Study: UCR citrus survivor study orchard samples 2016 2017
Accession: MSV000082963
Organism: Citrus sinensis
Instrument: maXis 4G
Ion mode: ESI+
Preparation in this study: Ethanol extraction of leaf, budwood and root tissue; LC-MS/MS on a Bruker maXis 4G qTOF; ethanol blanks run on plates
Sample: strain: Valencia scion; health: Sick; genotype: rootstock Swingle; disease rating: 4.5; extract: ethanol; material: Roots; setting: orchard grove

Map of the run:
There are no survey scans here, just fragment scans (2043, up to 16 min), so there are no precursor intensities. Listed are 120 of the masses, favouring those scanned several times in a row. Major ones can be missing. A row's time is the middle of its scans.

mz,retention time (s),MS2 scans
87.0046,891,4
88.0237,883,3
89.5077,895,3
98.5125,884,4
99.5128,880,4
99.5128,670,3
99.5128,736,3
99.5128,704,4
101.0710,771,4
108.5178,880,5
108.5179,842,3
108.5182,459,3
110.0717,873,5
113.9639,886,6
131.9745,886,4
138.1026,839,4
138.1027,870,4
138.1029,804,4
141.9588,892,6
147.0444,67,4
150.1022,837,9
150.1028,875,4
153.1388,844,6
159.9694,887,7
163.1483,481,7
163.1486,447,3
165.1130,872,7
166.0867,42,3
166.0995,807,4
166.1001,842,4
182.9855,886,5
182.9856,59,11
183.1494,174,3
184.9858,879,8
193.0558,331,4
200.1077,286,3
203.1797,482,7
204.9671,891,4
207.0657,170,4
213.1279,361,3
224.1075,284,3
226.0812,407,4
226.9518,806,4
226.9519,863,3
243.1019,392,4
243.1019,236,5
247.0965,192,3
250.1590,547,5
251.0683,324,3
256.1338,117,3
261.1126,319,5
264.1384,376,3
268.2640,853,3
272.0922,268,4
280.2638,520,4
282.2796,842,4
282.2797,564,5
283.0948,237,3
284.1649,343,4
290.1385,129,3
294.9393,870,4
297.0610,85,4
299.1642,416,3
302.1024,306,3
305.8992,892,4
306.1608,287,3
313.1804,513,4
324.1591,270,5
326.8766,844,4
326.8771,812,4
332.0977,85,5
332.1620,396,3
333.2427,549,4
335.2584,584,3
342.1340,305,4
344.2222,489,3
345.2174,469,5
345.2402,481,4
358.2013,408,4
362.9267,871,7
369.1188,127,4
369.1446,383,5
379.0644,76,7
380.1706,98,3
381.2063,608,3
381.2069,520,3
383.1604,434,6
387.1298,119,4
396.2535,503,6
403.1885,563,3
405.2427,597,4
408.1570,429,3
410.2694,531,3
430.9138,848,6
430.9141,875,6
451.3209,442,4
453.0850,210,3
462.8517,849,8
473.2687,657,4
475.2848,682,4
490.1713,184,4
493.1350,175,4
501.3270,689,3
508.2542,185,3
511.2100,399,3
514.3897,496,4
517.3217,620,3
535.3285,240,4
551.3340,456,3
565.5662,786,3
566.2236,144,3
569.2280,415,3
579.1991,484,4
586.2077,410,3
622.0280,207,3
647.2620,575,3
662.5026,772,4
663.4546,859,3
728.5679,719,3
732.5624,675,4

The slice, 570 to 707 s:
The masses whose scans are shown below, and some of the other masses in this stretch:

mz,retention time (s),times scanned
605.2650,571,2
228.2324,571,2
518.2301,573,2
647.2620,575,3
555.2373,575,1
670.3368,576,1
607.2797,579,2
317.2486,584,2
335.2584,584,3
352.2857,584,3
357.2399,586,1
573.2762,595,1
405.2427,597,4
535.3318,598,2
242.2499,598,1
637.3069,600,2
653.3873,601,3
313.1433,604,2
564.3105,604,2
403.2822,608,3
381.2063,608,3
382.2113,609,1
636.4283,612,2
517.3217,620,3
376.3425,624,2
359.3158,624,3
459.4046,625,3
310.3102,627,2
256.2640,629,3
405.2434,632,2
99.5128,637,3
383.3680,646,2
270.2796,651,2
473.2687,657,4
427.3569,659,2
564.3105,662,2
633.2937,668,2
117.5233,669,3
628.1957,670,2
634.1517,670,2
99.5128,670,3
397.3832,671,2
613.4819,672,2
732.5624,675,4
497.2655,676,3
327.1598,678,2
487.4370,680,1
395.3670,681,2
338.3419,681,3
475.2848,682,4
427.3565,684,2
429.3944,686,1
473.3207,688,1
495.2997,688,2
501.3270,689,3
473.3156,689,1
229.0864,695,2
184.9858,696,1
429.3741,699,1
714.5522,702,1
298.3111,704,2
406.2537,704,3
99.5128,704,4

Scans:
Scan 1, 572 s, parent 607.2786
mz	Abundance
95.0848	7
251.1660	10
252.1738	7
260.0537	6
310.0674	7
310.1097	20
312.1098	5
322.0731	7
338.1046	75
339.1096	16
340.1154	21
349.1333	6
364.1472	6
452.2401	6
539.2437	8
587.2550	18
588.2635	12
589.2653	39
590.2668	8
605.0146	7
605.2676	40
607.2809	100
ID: Best ion formula, uncertain: C37H39N2O6+.
Assigned peaks:
- 95.0848 = C7H11+
- 252.1738 = C18H22N+
- 260.0537 = C13H10NO5+
- 340.1154 = C19H18NO5+
- 349.1333 = C24H17N2O+
- 539.2437 = C34H35O6+
- 589.2653 = C37H37N2O5+
- 607.2809 = precursor

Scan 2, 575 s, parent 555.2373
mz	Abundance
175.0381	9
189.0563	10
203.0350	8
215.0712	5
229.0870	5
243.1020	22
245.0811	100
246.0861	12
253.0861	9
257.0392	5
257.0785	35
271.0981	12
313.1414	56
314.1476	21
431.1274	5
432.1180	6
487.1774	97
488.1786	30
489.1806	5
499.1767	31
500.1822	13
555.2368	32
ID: C34H35O7+; most likely C34H34O7 as [M+H]+. No structure assigned.
Assigned peaks:
- 175.0381 = C10H7O3+
- 203.0350 = C11H7O4+
- 215.0712 = C13H11O3+
- 229.0870 = C14H13O3+
- 243.1020 = C15H15O3+
- 245.0811 = C14H13O4+
- 253.0861 = C16H13O3+
- 257.0785 = C15H13O4+
- 271.0981 = C16H15O4+
- 313.1414 = C19H21O4+
- 487.1774 = C29H27O7+
- 499.1767 = C30H27O7+
- 555.2368 = precursor

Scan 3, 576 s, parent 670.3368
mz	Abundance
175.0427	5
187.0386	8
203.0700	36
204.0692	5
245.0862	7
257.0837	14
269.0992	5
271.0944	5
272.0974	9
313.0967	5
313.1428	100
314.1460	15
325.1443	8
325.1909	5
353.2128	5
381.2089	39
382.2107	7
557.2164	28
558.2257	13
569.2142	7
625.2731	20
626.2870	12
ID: Best ion formula, uncertain: C40H48NO8+. Another ion of the same compound would help confirm this.
Assigned peaks:
- 187.0386 = C11H7O3+
- 203.0700 = C12H11O3+
- 269.0992 = C13H17O6+
- 271.0944 = C16H15O4+
- 313.1428 = C19H21O4+
- 325.1443 = C20H21O4+
- 557.2164 = C33H33O8+
- 569.2142 = C34H33O8+
- 625.2731 = C38H41O8+

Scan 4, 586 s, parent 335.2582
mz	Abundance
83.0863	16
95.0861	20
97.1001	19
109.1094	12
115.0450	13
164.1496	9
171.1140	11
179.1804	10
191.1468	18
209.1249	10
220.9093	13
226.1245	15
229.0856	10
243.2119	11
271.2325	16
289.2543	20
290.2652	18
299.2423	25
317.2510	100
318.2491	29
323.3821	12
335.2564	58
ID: Best ion formula, uncertain: C21H35O3+.

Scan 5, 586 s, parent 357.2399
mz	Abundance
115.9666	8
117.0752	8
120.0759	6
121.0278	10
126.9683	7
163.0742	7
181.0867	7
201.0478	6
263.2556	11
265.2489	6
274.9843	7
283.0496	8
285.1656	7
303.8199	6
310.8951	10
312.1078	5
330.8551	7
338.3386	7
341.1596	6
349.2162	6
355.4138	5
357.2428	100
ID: Best ion formula, uncertain: C21H34NaO3+. Another ion of the same compound would help confirm this.

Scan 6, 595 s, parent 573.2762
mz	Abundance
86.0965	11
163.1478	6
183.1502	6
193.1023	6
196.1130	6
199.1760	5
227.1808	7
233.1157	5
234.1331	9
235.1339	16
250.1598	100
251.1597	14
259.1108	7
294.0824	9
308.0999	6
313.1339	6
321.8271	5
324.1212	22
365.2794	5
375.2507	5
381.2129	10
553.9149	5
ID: Small ions: 163.1478 C12H19+, 86.0965 C5H12N+. Formula: undetermined. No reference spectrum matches.

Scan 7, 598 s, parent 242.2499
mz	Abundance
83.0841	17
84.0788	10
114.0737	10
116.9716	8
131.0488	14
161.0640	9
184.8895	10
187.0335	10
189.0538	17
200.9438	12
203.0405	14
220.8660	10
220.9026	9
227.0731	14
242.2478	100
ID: Best ion formula, uncertain: C15H32NO+. A better scan would help confirm this.

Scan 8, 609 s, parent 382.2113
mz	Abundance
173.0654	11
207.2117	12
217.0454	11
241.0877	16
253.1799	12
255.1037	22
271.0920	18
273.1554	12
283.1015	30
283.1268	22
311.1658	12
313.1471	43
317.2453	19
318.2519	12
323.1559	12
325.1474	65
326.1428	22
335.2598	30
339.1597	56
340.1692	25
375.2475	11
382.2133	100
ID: Best ion formula, uncertain: C24H29O4+. The selected precursor is its M+1 isotope peak.

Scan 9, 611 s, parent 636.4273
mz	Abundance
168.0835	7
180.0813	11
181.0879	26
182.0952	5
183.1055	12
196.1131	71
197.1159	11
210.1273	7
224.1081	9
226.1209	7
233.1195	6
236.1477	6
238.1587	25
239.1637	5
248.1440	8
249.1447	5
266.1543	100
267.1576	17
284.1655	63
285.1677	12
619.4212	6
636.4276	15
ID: Ranked ion formulas (unconfirmed): C39H58NO6+ 0.54; C36H62NO6S+ 0.43. The first would be C39H57NO6 as [M+H]+. Under C39H58NO6+: assigned ions: 284.1655 C18H22NO2+, 266.1543 C18H20NO+, 248.1440 C18H18N+, 238.1587 C17H20N+, 236.1477 C10H22NO5+, 226.1209 C15H16NO+, 224.1081 C15H14NO+, 210.1273 C15H16N+, 196.1131 C14H14N+, 182.0952 C13H12N+, 180.0813 C13H10N+. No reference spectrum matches.

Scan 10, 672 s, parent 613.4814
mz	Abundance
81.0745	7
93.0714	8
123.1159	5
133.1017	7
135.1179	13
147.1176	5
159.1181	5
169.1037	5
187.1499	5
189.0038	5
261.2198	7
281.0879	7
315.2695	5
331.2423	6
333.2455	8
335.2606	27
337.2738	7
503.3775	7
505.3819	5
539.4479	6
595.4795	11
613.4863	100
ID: C39H65O5+; most likely C39H64O5 as [M+H]+. No structure assigned.

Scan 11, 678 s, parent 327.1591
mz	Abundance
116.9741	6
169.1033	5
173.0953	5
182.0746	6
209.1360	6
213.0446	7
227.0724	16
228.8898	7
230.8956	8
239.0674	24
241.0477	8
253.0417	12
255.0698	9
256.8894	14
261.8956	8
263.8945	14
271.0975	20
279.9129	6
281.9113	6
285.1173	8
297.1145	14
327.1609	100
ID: Best ion formula, uncertain: C20H23O4+.

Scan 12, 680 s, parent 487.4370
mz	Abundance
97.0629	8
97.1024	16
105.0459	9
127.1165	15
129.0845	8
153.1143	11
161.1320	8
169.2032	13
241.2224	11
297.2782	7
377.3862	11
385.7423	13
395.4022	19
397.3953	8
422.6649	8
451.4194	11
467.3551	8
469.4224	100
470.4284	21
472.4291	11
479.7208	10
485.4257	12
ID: Best ion formula, uncertain: C29H59O5+.

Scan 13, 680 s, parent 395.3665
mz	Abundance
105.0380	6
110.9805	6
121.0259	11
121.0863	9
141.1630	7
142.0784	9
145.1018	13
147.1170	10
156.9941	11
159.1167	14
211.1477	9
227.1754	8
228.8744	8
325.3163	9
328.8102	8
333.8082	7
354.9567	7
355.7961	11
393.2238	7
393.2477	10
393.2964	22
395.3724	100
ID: Small ions: 159.1167 C12H15+, 147.1170 C11H15+, 145.1018 C11H13+, 141.1630 C10H21+. Formula: undetermined. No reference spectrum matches.

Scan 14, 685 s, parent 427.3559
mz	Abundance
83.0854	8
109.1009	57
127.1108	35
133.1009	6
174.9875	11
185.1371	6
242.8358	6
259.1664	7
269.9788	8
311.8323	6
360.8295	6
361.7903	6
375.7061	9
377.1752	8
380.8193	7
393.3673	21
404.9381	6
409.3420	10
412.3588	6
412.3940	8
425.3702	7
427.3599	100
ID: Best ion formula, uncertain: C29H47O2+.

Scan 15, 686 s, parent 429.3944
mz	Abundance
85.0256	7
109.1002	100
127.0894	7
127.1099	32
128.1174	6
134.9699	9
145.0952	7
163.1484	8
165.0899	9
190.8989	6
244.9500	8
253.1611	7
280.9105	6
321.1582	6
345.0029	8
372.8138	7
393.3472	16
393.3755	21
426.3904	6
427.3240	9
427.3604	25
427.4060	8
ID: Best ion formula, uncertain: C26H53O4+.
Assigned peaks:
- 109.1002 = C8H13+
- 163.1484 = C12H19+
- 393.3755 = C26H49O2+

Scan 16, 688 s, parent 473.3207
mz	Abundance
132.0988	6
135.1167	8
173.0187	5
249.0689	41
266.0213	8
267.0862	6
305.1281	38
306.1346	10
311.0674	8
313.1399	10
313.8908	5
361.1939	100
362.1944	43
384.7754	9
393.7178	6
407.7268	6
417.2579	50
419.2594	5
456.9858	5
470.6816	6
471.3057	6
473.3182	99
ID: C29H46O3P+; most likely C29H45O3P as [M+H]+. No structure assigned. Class: Benzene and substituted derivatives. A better scan would help confirm this.
Assigned peaks:
- 135.1167 = C10H15+
- 305.1281 = C17H22O3P+
- 361.1939 = C21H30O3P+
- 417.2579 = C25H38O3P+
- 473.3182 = precursor
Ranked candidates for C29H45O3P [M+H]+:
- CC(C)(C)c1ccc(OP(C)(=O)Oc2ccc(C(C)(C)C)cc2C(C)(C)C)c(C(C)(C)C)c1, p=22%
- bis(2,4-ditert-butylphenyl) methyl phosphite, COP(Oc1ccc(C(C)(C)C)cc1C(C)(C)C)Oc1ccc(C(C)(C)C)cc1C(C)(C)C, p=12%
- Cc1cc(C(C)(C)C)c(OP(O)Oc2ccc(C(C)(C)C)cc2C(C)(C)C)c(C(C)(C)C)c1, p=10%
- none of these, p=56%

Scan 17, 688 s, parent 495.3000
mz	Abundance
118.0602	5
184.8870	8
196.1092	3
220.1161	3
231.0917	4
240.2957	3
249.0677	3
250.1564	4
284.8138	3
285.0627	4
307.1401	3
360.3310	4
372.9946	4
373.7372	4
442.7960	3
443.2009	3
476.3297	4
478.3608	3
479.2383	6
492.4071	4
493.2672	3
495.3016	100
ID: Elutes with scan 16, and together they fit one molecule, C29H45O3P, as [M+H]+ there and [M+Na]+ here. The ion is then C29H45NaO3P+.

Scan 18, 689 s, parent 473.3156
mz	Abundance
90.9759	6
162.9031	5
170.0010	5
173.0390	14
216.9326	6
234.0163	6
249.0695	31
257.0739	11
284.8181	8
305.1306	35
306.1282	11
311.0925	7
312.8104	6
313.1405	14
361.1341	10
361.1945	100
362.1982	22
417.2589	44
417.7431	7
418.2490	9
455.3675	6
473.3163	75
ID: C29H46O3P+; most likely C29H45O3P as [M+H]+. No structure assigned. Class: Benzene and substituted derivatives.
Assigned peaks:
- 305.1306 = C17H22O3P+
- 361.1945 = C21H30O3P+
- 473.3163 = precursor
Ranked candidates for C29H45O3P [M+H]+:
- CC(C)(C)c1ccc(OP(C)(=O)Oc2ccc(C(C)(C)C)cc2C(C)(C)C)c(C(C)(C)C)c1, p=25%
- bis(2,4-ditert-butylphenyl) methyl phosphite, COP(Oc1ccc(C(C)(C)C)cc1C(C)(C)C)Oc1ccc(C(C)(C)C)cc1C(C)(C)C, p=14%
- Cc1cc(C(C)(C)C)c(OP(O)Oc2ccc(C(C)(C)C)cc2C(C)(C)C)c(C(C)(C)C)c1, p=11%
- none of these, p=50%

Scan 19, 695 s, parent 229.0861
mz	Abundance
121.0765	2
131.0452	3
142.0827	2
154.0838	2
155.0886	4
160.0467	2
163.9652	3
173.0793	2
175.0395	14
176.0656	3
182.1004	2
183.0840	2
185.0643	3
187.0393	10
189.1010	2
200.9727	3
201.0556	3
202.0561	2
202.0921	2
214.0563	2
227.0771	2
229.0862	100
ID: Ion formula C14H13O3+; adduct and structure open.

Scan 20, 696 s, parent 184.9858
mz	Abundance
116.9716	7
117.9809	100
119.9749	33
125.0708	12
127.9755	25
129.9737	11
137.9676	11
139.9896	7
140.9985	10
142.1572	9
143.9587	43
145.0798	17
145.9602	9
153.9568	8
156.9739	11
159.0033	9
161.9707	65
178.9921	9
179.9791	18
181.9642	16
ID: Likely inorganic or metal-containing ion.

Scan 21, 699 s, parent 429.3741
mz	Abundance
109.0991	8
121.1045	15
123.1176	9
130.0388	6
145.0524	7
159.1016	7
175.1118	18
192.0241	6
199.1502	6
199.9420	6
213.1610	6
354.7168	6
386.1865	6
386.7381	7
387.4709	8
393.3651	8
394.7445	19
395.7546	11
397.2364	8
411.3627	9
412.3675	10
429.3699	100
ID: Best ion formula, uncertain: C29H49O2+.

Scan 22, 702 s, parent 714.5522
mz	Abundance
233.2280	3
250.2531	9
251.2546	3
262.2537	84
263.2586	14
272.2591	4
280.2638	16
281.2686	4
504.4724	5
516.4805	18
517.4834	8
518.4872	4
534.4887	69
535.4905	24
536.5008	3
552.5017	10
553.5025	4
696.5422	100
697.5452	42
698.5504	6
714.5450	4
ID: Tentatively the lipid HexCer 34:2;O3 (C40H75NO9, [M+H]+).
Assigned peaks:
- 250.2531 = C17H32N+
- 262.2537 = C18H32N+
- 272.2591 = C16H34NO2+
- 280.2638 = C18H34NO+
- 504.4724 = C33H62NO2+
- 516.4805 = C34H62NO2+
- 534.4887 = C34H64NO3+
- 552.5017 = C34H66NO4+
- 696.5422 = C40H74NO8+
- 714.5450 = precursor

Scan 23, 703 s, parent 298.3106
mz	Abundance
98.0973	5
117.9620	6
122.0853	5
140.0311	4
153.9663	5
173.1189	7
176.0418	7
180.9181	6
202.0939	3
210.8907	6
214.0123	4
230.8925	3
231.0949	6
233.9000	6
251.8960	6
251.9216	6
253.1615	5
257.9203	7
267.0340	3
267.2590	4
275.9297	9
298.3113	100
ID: Best ion formula, uncertain: C19H40NO+.

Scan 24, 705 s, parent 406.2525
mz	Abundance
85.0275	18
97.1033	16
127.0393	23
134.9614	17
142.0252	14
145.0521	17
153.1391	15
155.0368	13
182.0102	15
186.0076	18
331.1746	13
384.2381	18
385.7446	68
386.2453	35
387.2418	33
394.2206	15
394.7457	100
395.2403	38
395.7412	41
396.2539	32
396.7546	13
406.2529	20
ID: Losses from the precursor: HF to 386.2453. Small ions: 153.1391 C9H17N2+. Formula: undetermined. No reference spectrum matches.

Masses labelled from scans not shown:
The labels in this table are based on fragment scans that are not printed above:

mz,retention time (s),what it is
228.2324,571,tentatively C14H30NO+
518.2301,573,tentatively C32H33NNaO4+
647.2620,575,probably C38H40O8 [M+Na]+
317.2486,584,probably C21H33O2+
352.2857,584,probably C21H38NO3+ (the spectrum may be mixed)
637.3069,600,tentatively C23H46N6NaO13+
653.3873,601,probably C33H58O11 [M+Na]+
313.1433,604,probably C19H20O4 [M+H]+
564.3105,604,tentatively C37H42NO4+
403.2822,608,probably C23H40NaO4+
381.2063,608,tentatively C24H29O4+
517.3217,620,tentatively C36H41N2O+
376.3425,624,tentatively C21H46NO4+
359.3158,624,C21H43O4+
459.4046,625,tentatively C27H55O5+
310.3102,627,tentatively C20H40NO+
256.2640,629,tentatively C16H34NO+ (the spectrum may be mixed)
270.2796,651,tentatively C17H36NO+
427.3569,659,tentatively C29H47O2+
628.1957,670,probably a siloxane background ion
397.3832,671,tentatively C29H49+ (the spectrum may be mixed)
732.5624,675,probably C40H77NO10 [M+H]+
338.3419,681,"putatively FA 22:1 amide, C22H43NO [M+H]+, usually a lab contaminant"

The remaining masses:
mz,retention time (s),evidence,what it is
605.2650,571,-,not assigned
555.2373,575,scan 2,probably C34H34O7 [M+H]+
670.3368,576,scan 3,tentatively C40H48NO8+
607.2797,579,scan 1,tentatively C37H39N2O6+
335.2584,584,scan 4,tentatively C21H35O3+
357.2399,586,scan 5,tentatively C21H34NaO3+
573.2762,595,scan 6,not assigned
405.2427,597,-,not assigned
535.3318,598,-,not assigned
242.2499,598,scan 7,tentatively C15H32NO+
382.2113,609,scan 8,perhaps an isotope peak of C24H29O4+
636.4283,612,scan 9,not assigned
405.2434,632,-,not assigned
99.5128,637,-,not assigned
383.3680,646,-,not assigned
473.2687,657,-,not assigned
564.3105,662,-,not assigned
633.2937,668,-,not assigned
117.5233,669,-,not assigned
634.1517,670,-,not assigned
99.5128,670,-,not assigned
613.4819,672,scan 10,probably C39H64O5 [M+H]+
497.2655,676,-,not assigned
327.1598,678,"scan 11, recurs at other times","tentatively C20H23O4+ (perhaps background, or a peak's tail)"
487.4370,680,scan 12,tentatively C29H59O5+
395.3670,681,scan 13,not assigned
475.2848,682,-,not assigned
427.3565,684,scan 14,tentatively C29H47O2+
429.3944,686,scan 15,tentatively C26H53O4+
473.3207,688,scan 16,probably C29H45O3P [M+H]+
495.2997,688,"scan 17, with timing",probably [M+Na]+ of the molecule that gives 473.3156 (C29H45O3P)
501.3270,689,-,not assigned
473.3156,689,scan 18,probably C29H45O3P [M+H]+
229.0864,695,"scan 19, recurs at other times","probably C14H13O3+ (perhaps background, or a peak's tail)"
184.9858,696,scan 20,probably an inorganic or metal-containing ion
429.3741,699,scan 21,tentatively C29H49O2+
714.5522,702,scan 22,"tentatively HexCer 34:2;O3, C40H75NO9 [M+H]+"
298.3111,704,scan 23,tentatively C19H40NO+
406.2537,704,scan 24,not assigned
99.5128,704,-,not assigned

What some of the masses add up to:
- At 689 s, 2 masses probably come from one molecule, C29H45O3P: 473.3156 [M+H]+ and 495.2997 [M+Na]+.